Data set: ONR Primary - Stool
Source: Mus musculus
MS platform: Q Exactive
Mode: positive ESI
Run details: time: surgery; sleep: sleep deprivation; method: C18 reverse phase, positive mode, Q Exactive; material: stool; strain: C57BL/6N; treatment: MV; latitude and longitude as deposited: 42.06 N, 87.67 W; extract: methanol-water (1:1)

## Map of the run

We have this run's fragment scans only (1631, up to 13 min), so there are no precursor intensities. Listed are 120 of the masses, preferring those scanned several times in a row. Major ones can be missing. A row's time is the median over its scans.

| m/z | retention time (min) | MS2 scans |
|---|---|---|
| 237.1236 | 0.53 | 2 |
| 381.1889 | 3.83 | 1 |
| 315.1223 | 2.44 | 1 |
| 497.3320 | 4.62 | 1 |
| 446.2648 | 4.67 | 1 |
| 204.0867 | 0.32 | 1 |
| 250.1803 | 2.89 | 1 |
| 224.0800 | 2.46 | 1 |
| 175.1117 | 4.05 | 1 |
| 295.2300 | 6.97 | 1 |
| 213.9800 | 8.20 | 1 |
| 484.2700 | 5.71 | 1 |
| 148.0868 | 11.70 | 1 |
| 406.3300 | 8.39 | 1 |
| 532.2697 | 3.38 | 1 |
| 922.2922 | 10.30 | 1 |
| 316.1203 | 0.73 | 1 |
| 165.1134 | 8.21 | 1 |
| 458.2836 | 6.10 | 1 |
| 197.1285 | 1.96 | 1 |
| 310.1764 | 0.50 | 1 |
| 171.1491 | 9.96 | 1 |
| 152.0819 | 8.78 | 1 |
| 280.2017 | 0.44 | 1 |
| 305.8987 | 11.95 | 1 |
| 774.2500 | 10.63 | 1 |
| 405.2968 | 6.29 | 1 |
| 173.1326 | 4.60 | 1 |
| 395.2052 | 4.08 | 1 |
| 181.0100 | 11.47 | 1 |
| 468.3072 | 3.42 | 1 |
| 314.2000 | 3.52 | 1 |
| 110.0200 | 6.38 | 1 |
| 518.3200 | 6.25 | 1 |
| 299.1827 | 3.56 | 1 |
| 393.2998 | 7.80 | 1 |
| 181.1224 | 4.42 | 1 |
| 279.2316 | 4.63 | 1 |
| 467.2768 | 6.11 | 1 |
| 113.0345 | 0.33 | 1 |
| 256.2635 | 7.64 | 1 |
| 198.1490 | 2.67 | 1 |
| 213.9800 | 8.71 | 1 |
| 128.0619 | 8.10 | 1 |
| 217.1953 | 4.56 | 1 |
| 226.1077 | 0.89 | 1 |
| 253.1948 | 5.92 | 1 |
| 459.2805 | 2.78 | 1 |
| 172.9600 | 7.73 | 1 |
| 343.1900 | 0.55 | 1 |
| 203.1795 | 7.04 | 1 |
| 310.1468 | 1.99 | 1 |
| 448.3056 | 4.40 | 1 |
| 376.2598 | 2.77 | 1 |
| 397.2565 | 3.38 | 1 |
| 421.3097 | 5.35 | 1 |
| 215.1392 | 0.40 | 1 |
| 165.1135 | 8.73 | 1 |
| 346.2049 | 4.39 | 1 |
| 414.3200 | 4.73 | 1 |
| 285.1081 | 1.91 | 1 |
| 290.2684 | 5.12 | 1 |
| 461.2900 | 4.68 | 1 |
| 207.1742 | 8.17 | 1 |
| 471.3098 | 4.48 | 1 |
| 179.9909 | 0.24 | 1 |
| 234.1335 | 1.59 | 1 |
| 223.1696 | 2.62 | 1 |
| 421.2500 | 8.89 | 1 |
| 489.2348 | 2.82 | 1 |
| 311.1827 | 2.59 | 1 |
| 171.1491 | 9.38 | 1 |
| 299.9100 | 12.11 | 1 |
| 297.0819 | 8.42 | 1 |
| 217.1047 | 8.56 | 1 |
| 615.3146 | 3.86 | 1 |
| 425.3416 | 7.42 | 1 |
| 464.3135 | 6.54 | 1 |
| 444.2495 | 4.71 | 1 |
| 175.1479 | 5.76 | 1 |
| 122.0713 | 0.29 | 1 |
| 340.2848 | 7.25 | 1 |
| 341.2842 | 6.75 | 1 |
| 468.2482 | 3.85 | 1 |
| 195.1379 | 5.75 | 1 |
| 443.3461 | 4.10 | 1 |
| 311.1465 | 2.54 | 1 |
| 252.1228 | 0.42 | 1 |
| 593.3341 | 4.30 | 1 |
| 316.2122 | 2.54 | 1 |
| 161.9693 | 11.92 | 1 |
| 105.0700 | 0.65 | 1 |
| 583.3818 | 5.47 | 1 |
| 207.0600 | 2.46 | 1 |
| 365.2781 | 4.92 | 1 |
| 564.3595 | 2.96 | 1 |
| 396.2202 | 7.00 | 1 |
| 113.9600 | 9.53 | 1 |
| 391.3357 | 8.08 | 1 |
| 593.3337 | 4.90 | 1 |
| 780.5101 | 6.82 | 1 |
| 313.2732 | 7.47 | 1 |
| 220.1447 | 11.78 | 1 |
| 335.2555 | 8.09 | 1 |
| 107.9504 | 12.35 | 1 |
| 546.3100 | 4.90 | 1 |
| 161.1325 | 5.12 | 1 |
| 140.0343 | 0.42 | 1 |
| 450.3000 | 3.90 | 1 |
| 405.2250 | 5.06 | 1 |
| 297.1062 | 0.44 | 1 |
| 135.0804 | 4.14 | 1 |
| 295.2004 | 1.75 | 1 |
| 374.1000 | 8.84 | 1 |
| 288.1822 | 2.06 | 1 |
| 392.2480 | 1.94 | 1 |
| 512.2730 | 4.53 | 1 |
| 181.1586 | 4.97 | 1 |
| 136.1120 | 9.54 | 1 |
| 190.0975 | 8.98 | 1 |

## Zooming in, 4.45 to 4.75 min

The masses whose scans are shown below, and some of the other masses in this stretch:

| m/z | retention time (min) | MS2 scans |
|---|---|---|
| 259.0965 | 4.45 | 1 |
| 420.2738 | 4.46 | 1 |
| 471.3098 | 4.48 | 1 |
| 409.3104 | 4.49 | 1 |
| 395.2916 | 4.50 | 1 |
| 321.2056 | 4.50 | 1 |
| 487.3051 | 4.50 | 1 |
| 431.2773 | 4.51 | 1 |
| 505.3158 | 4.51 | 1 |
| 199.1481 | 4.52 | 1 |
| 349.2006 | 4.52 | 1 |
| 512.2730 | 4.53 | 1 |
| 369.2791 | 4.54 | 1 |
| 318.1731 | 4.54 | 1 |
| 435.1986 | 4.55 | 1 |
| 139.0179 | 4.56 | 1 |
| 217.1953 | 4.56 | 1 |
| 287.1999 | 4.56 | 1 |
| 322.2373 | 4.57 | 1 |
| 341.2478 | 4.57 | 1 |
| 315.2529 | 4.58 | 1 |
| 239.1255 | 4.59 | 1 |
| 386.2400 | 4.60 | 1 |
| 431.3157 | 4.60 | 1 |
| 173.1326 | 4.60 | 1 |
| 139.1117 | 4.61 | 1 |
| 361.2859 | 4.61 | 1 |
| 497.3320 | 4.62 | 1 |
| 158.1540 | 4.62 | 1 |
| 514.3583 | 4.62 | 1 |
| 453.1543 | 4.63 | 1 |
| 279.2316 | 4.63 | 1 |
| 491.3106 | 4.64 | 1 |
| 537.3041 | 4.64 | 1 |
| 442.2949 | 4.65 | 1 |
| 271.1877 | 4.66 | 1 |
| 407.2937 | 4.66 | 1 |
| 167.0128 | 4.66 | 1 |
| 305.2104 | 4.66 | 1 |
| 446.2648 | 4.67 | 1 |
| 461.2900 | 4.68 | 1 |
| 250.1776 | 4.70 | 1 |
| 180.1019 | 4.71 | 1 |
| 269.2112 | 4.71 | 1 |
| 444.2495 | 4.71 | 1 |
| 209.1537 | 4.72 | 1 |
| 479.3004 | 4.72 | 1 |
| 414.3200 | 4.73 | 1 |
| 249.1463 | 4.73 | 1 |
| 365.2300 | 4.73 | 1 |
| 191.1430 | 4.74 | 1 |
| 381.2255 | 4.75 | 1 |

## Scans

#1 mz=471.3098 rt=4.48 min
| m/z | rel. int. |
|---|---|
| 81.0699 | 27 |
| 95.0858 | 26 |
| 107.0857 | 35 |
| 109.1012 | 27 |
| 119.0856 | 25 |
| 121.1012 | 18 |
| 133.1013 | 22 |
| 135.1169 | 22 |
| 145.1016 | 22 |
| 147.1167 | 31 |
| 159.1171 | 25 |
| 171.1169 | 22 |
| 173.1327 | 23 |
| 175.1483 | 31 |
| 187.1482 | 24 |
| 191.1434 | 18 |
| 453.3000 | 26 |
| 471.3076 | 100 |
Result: Mass differences fit H2O to 453.3000. Fragments with one fitting formula: 173.1327 C13H17+, 171.1169 C13H15+, 159.1171 C12H15+, 147.1167 C11H15+, 145.1016 C11H13+, 135.1169 C10H15+, 133.1013 C10H13+, 121.1012 C9H13+, 119.0856 C9H11+, 109.1012 C8H13+, 107.0857 C8H11+, 95.0858 C7H11+, 81.0699 C6H9+. No formula scored well. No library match.

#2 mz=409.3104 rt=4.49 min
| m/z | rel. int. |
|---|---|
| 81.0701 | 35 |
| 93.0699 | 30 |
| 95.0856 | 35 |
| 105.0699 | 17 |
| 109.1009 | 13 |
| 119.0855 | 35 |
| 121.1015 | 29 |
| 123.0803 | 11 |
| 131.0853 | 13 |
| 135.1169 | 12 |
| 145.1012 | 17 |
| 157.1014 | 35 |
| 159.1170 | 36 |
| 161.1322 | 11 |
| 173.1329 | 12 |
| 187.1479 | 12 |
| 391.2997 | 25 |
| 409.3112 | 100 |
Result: Mass differences fit H2O to 391.2997. Fragments with one fitting formula: 173.1329 C13H17+, 161.1322 C12H17+, 159.1170 C12H15+, 157.1014 C12H13+, 145.1012 C11H13+, 135.1169 C10H15+, 131.0853 C10H11+, 123.0803 C8H11O+, 121.1015 C9H13+, 119.0855 C9H11+, 109.1009 C8H13+, 105.0699 C8H9+, 95.0856 C7H11+, 93.0699 C7H9+, 81.0701 C6H9+. No formula scored well. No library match.

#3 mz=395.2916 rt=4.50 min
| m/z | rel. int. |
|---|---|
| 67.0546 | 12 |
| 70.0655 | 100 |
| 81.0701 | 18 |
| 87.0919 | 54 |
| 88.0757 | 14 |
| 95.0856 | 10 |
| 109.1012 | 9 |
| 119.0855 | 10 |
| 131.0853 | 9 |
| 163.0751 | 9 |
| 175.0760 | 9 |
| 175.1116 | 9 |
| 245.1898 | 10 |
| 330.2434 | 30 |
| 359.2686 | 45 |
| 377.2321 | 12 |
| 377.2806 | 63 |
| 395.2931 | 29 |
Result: Likely formula C22H38N2O4 ([M+H]+, ion C22H39N2O4+).
Annotated peaks:
- 67.0546 = C5H7+
- 70.0655 = C4H8N+
- 81.0701 = C6H9+
- 87.0919 = C4H11N2+
- 88.0757 = C4H10NO+
- 95.0856 = C7H11+
- 109.1012 = C8H13+
- 119.0855 = C9H11+
- 131.0853 = C10H11+
- 163.0751 = C10H11O2+
- 175.0760 = C11H11O2+
- 175.1116 = C12H15O+
- 245.1898 = C17H25O+
- 330.2434 = C21H32NO2+
- 359.2686 = C22H35N2O2+
- 377.2806 = C22H37N2O3+
- 395.2931 = precursor

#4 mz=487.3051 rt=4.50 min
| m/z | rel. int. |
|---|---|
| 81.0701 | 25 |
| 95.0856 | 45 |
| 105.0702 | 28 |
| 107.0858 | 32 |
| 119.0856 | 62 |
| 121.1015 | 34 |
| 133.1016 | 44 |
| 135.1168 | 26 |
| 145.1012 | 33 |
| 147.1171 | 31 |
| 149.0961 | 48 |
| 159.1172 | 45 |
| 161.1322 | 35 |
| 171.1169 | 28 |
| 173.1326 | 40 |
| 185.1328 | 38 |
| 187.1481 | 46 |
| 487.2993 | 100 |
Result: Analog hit: ilexgeninA | CC1CCC2(C(=O)O)CCC3(C)C(=CCC4C5(C)CCC(O)C(C)(C(=O)O)C5CCC43C)C2C1(C)O | [M+H]+ | delta -16.0313 | -CH4. Likely C29H42O6, observed as [M+H]+. The scaffold is a hypothesis.
Annotated peaks:
- 81.0701 = C6H9+
- 95.0856 = C7H11+
- 105.0702 = C8H9+
- 107.0858 = C8H11+
- 119.0856 = C9H11+
- 121.1015 = C9H13+
- 133.1016 = C10H13+
- 135.1168 = C10H15+
- 145.1012 = C11H13+
- 147.1171 = C11H15+
- 159.1172 = C12H15+
- 161.1322 = C12H17+
- 171.1169 = C13H15+
- 173.1326 = C13H17+
- 185.1328 = C14H17+
- 187.1481 = C14H19+

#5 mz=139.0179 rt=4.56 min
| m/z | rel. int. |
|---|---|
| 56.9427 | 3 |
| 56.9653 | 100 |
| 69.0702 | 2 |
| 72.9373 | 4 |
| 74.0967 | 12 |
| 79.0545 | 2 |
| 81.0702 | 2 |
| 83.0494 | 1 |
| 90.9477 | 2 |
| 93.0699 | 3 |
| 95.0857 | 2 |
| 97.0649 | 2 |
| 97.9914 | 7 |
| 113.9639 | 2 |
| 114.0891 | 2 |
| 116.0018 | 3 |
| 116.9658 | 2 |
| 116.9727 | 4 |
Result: Reads as inorganic or metal-containing ion.

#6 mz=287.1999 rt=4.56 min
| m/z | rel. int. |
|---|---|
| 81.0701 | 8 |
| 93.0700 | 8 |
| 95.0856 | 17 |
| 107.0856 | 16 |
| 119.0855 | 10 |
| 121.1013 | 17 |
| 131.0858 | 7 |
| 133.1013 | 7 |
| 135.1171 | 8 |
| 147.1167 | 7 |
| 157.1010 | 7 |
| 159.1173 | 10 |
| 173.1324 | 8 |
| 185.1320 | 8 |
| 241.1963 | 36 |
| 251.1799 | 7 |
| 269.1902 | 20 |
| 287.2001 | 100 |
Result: Composition C19H27O2+; not identified further.
Annotated peaks:
- 81.0701 = C6H9+
- 93.0700 = C7H9+
- 95.0856 = C7H11+
- 107.0856 = C8H11+
- 119.0855 = C9H11+
- 121.1013 = C9H13+
- 131.0858 = C10H11+
- 133.1013 = C10H13+
- 135.1171 = C10H15+
- 147.1167 = C11H15+
- 157.1010 = C12H13+
- 159.1173 = C12H15+
- 173.1324 = C13H17+
- 185.1320 = C14H17+
- 251.1799 = C19H23+
- 269.1902 = C19H25O+
- 287.2001 = precursor

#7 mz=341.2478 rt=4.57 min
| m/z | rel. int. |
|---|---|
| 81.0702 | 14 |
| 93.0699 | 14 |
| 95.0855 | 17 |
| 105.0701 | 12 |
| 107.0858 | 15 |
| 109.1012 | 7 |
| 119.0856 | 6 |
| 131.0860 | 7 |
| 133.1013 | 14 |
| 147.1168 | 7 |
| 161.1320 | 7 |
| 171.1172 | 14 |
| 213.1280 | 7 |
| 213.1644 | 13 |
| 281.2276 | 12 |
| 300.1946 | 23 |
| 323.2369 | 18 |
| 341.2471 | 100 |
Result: Mass differences fit H2O to 323.2369, C2H4O2 to 281.2276. Fragments with one fitting formula: 171.1172 C13H15+, 161.1320 C12H17+, 147.1168 C11H15+, 133.1013 C10H13+, 131.0860 C10H11+, 119.0856 C9H11+, 109.1012 C8H13+, 107.0858 C8H11+, 105.0701 C8H9+, 95.0855 C7H11+, 93.0699 C7H9+, 81.0702 C6H9+. No formula scored well. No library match.

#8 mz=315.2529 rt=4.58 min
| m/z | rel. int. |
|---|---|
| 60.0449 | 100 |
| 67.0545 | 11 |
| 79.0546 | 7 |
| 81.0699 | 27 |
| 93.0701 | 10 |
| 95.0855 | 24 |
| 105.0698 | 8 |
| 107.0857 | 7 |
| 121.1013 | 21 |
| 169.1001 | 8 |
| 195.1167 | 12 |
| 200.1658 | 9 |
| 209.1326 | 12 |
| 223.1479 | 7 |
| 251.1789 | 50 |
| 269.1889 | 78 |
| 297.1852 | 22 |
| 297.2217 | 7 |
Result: Ion formula probably C18H35O4+. A better scan would help confirm this. Much of the strong signal is not assigned to this ion.

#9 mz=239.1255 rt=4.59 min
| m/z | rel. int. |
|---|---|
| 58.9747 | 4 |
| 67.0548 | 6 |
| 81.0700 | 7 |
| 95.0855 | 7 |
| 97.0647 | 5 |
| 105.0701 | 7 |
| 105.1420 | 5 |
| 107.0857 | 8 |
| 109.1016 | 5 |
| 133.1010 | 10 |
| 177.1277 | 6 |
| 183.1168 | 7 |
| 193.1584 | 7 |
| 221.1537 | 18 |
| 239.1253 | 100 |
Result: Ion formula probably C11H20NaO4+.
Chance of each structure for C11H20O4 [M+Na]+:
- 32% Dimethyl azelate, COC(=O)CCCCCCCC(=O)OC
- 6% 10-Methoxy-10-oxodecanoic acid, COC(=O)CCCCCCCCC(=O)O
- 62% other
Annotated peaks:
- 67.0548 = C5H7+
- 81.0700 = C6H9+
- 95.0855 = C7H11+
- 97.0647 = C6H9O+
- 105.0701 = C8H9+
- 107.0857 = C8H11+
- 109.1016 = C8H13+
- 133.1010 = C10H13+
- 239.1253 = precursor

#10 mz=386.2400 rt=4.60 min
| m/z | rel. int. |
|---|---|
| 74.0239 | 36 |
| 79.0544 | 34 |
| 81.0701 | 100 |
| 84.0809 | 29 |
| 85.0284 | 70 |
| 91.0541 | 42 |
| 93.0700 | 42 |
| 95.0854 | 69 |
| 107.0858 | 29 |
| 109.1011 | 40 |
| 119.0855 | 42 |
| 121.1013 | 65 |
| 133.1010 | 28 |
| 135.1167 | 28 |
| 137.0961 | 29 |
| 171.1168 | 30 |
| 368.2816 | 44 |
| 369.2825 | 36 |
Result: Fragments with one fitting formula: 171.1168 C13H15+, 137.0961 C9H13O+, 135.1167 C10H15+, 133.1010 C10H13+, 121.1013 C9H13+, 119.0855 C9H11+, 109.1011 C8H13+, 107.0858 C8H11+, 95.0854 C7H11+, 93.0700 C7H9+, 91.0541 C7H7+, 85.0284 C4H5O2+, 84.0809 C5H10N+, 81.0701 C6H9+, 79.0544 C6H7+, 74.0239 C2H4NO2+. Commonly read as 91.0541 (benzyl or tropylium), 84.0809 (lysine or pipecolate immonium), though other structures fit. No formula scored well. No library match.

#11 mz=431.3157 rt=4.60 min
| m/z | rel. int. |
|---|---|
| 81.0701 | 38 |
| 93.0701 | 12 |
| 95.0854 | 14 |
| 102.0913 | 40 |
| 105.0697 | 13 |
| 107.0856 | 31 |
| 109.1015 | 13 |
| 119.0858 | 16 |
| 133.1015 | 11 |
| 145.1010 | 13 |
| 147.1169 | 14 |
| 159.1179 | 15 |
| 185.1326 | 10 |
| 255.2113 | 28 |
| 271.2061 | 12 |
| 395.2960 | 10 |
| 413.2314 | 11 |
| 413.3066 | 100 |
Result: Likely CC(CCCC(CO)C(=O)O)C1CCC2C3C(O)CC4CC(O)CCC4(C)C3CC(O)C12C or a close isomer (C27H46O6, [M+H-2H2O]+). Likely class: Steroids and steroid derivatives.
Chance of each structure for C27H46O6 [M+H-2H2O]+:
- 30% CC(CCCC(CO)C(=O)O)C1CCC2C3C(O)CC4CC(O)CCC4(C)C3CC(O)C12C
- 7% CC(CCC(O)C(C)C(=O)O)C1CCC2C3C(O)CC4CC(O)CCC4(C)C3CC(O)C12C
- 4% CC(CC(O)CC(C)C1CCC2C3C(O)CC4CC(O)CCC4(C)C3CC(O)C12C)C(=O)O
- 59% other
Annotated peaks:
- 81.0701 = C6H9+
- 93.0701 = C7H9+
- 95.0854 = C7H11+
- 105.0697 = C8H9+
- 107.0856 = C8H11+
- 109.1015 = C8H13+
- 119.0858 = C9H11+
- 133.1015 = C10H13+
- 145.1010 = C11H13+
- 147.1169 = C11H15+
- 159.1179 = C12H15+
- 185.1326 = C14H17+
- 255.2113 = C19H27+
- 271.2061 = C19H27O+
- 395.2960 = C27H39O2+
- 413.3066 = C27H41O3+

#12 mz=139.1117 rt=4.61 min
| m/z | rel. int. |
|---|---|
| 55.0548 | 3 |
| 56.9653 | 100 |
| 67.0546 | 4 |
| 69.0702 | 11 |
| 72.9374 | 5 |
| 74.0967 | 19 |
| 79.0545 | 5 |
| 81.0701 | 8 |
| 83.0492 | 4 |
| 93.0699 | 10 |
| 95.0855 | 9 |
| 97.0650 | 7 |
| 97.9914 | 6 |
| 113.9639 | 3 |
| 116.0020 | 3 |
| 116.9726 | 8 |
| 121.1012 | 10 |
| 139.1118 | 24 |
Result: Composition C9H15O+; not identified further. Much of the strong signal is not assigned to this ion.

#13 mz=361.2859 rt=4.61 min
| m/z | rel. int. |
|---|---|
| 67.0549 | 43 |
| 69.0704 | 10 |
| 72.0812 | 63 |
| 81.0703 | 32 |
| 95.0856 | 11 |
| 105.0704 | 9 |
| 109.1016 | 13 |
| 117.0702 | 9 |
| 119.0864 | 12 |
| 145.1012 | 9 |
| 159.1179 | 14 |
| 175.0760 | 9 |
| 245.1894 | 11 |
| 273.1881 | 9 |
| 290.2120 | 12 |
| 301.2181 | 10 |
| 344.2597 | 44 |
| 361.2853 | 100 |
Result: Ion formula probably C22H37N2O2+.
Annotated peaks:
- 67.0549 = C5H7+
- 69.0704 = C5H9+
- 72.0812 = C4H10N+
- 81.0703 = C6H9+
- 95.0856 = C7H11+
- 105.0704 = C8H9+
- 109.1016 = C8H13+
- 117.0702 = C9H9+
- 119.0864 = C9H11+
- 145.1012 = C11H13+
- 159.1179 = C12H15+
- 175.0760 = C11H11O2+
- 245.1894 = C17H25O+
- 290.2120 = C18H28NO2+
- 344.2597 = C22H34NO2+
- 361.2853 = precursor

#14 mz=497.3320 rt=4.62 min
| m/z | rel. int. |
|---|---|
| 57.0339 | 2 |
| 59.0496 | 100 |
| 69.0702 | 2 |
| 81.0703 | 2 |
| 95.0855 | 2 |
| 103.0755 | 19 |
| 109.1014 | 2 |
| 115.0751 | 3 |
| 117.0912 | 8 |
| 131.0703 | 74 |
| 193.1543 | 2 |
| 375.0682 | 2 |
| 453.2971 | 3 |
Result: Composition C24H49O10+; not identified further.
Annotated peaks:
- 59.0496 = C3H7O+
- 103.0755 = C5H11O2+
- 117.0912 = C6H13O2+
- 131.0703 = C6H11O3+

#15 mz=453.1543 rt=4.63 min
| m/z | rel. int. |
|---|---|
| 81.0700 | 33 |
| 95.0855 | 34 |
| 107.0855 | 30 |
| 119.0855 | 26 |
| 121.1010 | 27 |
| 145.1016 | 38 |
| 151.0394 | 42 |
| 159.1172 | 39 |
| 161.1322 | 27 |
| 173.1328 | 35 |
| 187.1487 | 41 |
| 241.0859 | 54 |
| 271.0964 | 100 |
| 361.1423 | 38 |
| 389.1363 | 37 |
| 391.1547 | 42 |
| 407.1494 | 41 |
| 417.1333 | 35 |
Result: Ion formula probably C25H25O8+.
Annotated peaks:
- 81.0700 = C6H9+
- 95.0855 = C7H11+
- 107.0855 = C8H11+
- 119.0855 = C9H11+
- 121.1010 = C9H13+
- 145.1016 = C11H13+
- 151.0394 = C8H7O3+
- 159.1172 = C12H15+
- 161.1322 = C12H17+
- 173.1328 = C13H17+
- 187.1487 = C14H19+
- 241.0859 = C15H13O3+
- 271.0964 = C16H15O4+
- 361.1423 = C23H21O4+
- 391.1547 = C24H23O5+
- 407.1494 = C24H23O6+
- 417.1333 = C25H21O6+

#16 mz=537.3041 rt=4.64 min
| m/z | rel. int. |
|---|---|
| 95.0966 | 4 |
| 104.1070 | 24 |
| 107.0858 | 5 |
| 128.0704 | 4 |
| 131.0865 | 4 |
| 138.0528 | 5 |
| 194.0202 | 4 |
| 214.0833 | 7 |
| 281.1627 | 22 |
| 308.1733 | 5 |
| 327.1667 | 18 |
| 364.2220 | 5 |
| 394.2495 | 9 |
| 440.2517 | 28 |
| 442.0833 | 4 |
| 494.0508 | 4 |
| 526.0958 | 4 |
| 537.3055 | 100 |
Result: Likely formula C28H42N4O5 ([M+Na]+, ion C28H42N4NaO5+). Another ion of the same compound would help confirm this.
Annotated peaks:
- 104.1070 = C5H14NO+
- 107.0858 = C8H11+
- 128.0704 = C6H10NO2+
- 131.0865 = C10H11+
- 138.0528 = C5H9NNaO2+
- 194.0202 = C7H4N3O4+
- 281.1627 = C16H22N2NaO+
- 308.1733 = C17H23N3NaO+
- 327.1667 = C14H23N4O5+
- 440.2517 = C23H35N3NaO4+
- 537.3055 = precursor

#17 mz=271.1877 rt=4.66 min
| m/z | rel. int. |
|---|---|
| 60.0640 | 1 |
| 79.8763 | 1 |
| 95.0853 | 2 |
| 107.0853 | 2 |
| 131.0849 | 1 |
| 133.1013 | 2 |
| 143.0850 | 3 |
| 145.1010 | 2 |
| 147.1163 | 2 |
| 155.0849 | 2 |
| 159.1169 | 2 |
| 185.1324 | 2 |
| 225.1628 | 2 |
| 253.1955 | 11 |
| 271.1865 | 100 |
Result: No formula scored well. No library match.

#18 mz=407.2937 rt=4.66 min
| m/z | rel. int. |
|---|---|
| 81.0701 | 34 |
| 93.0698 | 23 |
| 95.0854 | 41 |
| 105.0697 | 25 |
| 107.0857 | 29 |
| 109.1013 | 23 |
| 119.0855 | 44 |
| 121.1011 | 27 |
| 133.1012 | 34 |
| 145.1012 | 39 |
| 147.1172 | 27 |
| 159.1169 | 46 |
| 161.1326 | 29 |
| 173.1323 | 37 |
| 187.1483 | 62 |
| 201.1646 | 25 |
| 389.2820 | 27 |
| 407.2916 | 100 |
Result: Tentative formulas, best first: C28H39O2+, score 0.83; C20H43N2O4S+, score 0.16. If C28H39O2+: fragment formulas: 201.1646 C15H21+, 187.1483 C14H19+, 173.1323 C13H17+, 161.1326 C12H17+, 159.1169 C12H15+, 147.1172 C11H15+, 145.1012 C11H13+, 133.1012 C10H13+, 121.1011 C9H13+, 119.0855 C9H11+, 109.1013 C8H13+, 107.0857 C8H11+, 105.0697 C8H9+, 95.0854 C7H11+, 93.0698 C7H9+, 81.0701 C6H9+. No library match.

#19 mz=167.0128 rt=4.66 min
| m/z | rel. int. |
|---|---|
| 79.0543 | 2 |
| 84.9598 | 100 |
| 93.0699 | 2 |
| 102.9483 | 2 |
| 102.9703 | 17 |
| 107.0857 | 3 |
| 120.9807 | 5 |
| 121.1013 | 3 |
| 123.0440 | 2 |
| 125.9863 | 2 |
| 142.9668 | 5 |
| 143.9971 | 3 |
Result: Reads as inorganic or metal-containing ion.

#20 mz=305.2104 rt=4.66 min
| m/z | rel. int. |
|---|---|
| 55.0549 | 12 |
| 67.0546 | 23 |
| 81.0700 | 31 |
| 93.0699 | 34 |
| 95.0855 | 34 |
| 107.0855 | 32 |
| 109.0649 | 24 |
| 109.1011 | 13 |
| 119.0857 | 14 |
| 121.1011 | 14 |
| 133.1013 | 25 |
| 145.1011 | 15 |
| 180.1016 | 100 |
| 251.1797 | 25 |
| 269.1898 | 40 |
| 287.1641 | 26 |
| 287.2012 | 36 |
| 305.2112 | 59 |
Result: Likely formula C19H28O3 ([M+H]+, ion C19H29O3+).
Chance of each structure for C19H28O3 [M+H]+:
- 41% 11-Ketoandrosterone, CC12CC(=O)C3C(CCC4CC(O)CCC43C)C1CCC2=O
- 6% 4,5-Epoxy-17beta-hydroxy-5-androstan-3-one, CC12CCC3C(CCC45OC4C(=O)CCC35C)C1CCC2O
- 5% CC12CCC3C(CC(=O)C4=CC(O)CCC43C)C1CC(O)C2
- 3% CC1CC2=CC(=O)C(O)(O)CC2C2CCC3(C)CCCC3C12
- 45% other
Annotated peaks:
- 55.0549 = C4H7+
- 67.0546 = C5H7+
- 81.0700 = C6H9+
- 93.0699 = C7H9+
- 95.0855 = C7H11+
- 107.0855 = C8H11+
- 109.0649 = C7H9O+
- 109.1011 = C8H13+
- 119.0857 = C9H11+
- 121.1011 = C9H13+
- 133.1013 = C10H13+
- 145.1011 = C11H13+
- 251.1797 = C19H23+
- 269.1898 = C19H25O+
- 287.2012 = C19H27O2+
- 305.2112 = precursor

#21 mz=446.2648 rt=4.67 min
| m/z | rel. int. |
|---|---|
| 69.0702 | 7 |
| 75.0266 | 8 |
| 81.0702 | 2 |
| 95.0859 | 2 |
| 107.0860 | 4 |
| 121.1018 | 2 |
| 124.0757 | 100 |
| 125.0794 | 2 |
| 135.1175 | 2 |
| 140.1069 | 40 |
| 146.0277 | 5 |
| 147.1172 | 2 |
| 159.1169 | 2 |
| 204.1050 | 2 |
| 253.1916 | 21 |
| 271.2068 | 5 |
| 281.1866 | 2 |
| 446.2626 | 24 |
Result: Fragments with one fitting formula: 140.1069 C8H14NO+, 124.0757 C7H10NO+, 69.0702 C5H9+. No formula scored well. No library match.

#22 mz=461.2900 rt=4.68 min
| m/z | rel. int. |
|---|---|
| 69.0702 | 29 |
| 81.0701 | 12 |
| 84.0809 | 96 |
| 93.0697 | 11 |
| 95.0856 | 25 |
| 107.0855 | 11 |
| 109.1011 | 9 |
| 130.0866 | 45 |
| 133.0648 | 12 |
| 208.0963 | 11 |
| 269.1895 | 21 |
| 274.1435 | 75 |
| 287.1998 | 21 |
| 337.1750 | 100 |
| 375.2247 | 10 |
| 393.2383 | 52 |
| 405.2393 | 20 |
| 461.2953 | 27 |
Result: Fragments with one fitting formula: 130.0866 C6H12NO2+, 109.1011 C8H13+, 107.0855 C8H11+, 95.0856 C7H11+, 93.0697 C7H9+, 84.0809 C5H10N+, 81.0701 C6H9+, 69.0702 C5H9+. Commonly read as 84.0809 (lysine or pipecolate immonium), though other structures fit. No formula scored well. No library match.

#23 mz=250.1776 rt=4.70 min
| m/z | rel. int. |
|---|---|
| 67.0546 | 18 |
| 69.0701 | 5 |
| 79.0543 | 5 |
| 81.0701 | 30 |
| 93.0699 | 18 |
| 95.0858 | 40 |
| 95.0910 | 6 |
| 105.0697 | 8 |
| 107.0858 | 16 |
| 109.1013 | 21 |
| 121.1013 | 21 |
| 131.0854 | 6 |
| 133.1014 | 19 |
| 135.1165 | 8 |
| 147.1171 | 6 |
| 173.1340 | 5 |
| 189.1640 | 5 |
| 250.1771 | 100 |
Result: Likely formula C13H25NO2 ([M+Na]+, ion C13H25NNaO2+). Another ion of the same compound would help confirm this.
Annotated peaks:
- 67.0546 = C5H7+
- 69.0701 = C5H9+
- 79.0543 = C6H7+
- 81.0701 = C6H9+
- 93.0699 = C7H9+
- 95.0858 = C7H11+
- 105.0697 = C8H9+
- 107.0858 = C8H11+
- 109.1013 = C8H13+
- 121.1013 = C9H13+
- 131.0854 = C10H11+
- 133.1014 = C10H13+
- 135.1165 = C10H15+
- 147.1171 = C11H15+
- 250.1771 = precursor

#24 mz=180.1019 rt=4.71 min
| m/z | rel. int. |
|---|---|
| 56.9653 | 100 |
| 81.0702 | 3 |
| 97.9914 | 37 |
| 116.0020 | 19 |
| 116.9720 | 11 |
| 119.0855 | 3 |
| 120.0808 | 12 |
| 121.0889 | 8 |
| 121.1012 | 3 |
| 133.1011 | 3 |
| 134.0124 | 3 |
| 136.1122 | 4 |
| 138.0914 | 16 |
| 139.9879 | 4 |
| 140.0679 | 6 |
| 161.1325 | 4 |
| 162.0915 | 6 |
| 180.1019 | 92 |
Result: Composition C10H14NO2+; not identified further. A better scan would help confirm this. Much of the strong signal is not assigned to this ion.

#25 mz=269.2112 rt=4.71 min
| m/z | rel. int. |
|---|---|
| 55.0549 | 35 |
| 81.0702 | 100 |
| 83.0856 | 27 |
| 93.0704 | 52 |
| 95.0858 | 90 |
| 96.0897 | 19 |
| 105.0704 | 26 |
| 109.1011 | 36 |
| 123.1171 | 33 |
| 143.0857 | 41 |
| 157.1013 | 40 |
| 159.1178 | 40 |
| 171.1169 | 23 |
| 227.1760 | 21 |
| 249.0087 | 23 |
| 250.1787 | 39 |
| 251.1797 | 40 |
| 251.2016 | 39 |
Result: Composition C16H29O3+; not identified further.
Annotated peaks:
- 55.0549 = C4H7+
- 81.0702 = C6H9+
- 83.0856 = C6H11+
- 93.0704 = C7H9+
- 95.0858 = C7H11+
- 105.0704 = C8H9+
- 109.1011 = C8H13+
- 123.1171 = C9H15+
- 143.0857 = C11H11+
- 171.1169 = C13H15+
- 251.2016 = C16H27O2+

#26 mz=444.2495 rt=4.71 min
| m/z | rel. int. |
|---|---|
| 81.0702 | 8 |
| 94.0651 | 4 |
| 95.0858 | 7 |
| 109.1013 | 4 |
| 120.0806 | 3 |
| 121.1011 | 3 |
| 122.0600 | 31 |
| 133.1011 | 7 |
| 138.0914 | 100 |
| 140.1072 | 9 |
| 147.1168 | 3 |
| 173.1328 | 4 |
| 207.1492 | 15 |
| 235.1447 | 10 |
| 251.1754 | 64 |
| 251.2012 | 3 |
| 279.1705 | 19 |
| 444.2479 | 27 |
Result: Tentative formulas, best first: C24H34N3O5+, score 0.75. Top candidate: [M+H]+ of C24H33N3O5. If C24H34N3O5+: assigned product ions: 279.1705 C15H23N2O3+, 251.1754 C14H23N2O2+, 235.1447 C13H19N2O2+, 207.1492 C12H19N2O+, 140.1072 C8H14NO+, 138.0914 C8H12NO+, 133.1011 C10H13+, 122.0600 C7H8NO+, 95.0858 C7H11+, 81.0702 C6H9+. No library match.

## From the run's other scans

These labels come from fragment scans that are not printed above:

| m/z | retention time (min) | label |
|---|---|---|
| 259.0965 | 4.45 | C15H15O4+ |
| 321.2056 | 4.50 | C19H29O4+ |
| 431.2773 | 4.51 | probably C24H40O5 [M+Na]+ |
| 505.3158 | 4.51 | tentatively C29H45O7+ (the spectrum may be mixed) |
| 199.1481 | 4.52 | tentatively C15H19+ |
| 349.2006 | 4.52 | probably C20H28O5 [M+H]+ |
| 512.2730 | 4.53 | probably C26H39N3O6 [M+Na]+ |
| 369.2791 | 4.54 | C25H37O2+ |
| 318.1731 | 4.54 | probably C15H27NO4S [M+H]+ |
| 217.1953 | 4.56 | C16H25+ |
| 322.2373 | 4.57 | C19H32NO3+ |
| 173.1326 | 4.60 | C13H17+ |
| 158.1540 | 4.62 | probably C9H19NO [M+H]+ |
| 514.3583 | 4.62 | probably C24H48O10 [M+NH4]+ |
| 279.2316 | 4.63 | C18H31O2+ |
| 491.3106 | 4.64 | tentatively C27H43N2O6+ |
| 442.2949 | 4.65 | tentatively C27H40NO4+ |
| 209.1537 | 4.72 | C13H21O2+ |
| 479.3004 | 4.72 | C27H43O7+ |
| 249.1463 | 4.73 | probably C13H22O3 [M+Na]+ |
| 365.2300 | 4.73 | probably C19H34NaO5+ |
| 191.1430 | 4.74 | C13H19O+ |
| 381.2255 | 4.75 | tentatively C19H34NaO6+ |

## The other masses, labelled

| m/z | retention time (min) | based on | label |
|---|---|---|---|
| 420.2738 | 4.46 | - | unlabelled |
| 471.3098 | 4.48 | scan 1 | unlabelled |
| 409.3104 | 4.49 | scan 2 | unlabelled |
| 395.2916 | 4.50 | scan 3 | probably C22H38N2O4 [M+H]+ |
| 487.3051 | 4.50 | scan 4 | probably C29H42O6 [M+H]+ |
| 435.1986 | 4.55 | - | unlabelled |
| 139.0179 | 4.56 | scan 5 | probably an inorganic or metal-containing ion |
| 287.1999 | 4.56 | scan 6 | C19H27O2+ |
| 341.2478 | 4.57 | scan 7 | unlabelled |
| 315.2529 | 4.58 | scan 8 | tentatively C18H35O4+ (the spectrum may be mixed) |
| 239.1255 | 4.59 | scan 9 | tentatively C11H20NaO4+ |
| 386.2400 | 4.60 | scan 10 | unlabelled |
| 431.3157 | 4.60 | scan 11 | likely CC(CCCC(CO)C(=O)O)C1CCC2C3C(O)CC4CC(O)CCC4(C)C3CC(O)C12C or an isomer, C27H46O6 [M+H-2H2O]+ |
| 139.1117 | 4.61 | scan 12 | probably C9H15O+ (the spectrum may be mixed) |
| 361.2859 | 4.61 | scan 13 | tentatively C22H37N2O2+ |
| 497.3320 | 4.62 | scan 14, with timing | probably [M+H]+ of the molecule that gives 514.3583 (C24H48O10) |
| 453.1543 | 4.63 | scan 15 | tentatively C25H25O8+ |
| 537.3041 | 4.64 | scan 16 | probably C28H42N4O5 [M+Na]+ |
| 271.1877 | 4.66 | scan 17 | unlabelled |
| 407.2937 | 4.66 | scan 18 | unlabelled |
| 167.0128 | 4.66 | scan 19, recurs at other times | probably an inorganic or metal-containing ion (perhaps background, or a peak's tail) |
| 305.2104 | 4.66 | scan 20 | probably C19H28O3 [M+H]+ |
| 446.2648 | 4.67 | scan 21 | unlabelled |
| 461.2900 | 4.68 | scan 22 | unlabelled |
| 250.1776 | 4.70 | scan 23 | probably C13H25NO2 [M+Na]+ |
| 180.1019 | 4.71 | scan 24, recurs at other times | probably C10H14NO2+ (the spectrum may be mixed) (perhaps background, or a peak's tail) |
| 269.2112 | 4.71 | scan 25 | C16H29O3+ |
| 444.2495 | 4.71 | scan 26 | unlabelled |
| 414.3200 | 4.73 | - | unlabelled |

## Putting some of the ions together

- At 4.62 min, 2 masses probably come from one molecule, C24H48O10: 514.3583 [M+NH4]+ and 497.3320 [M+H]+.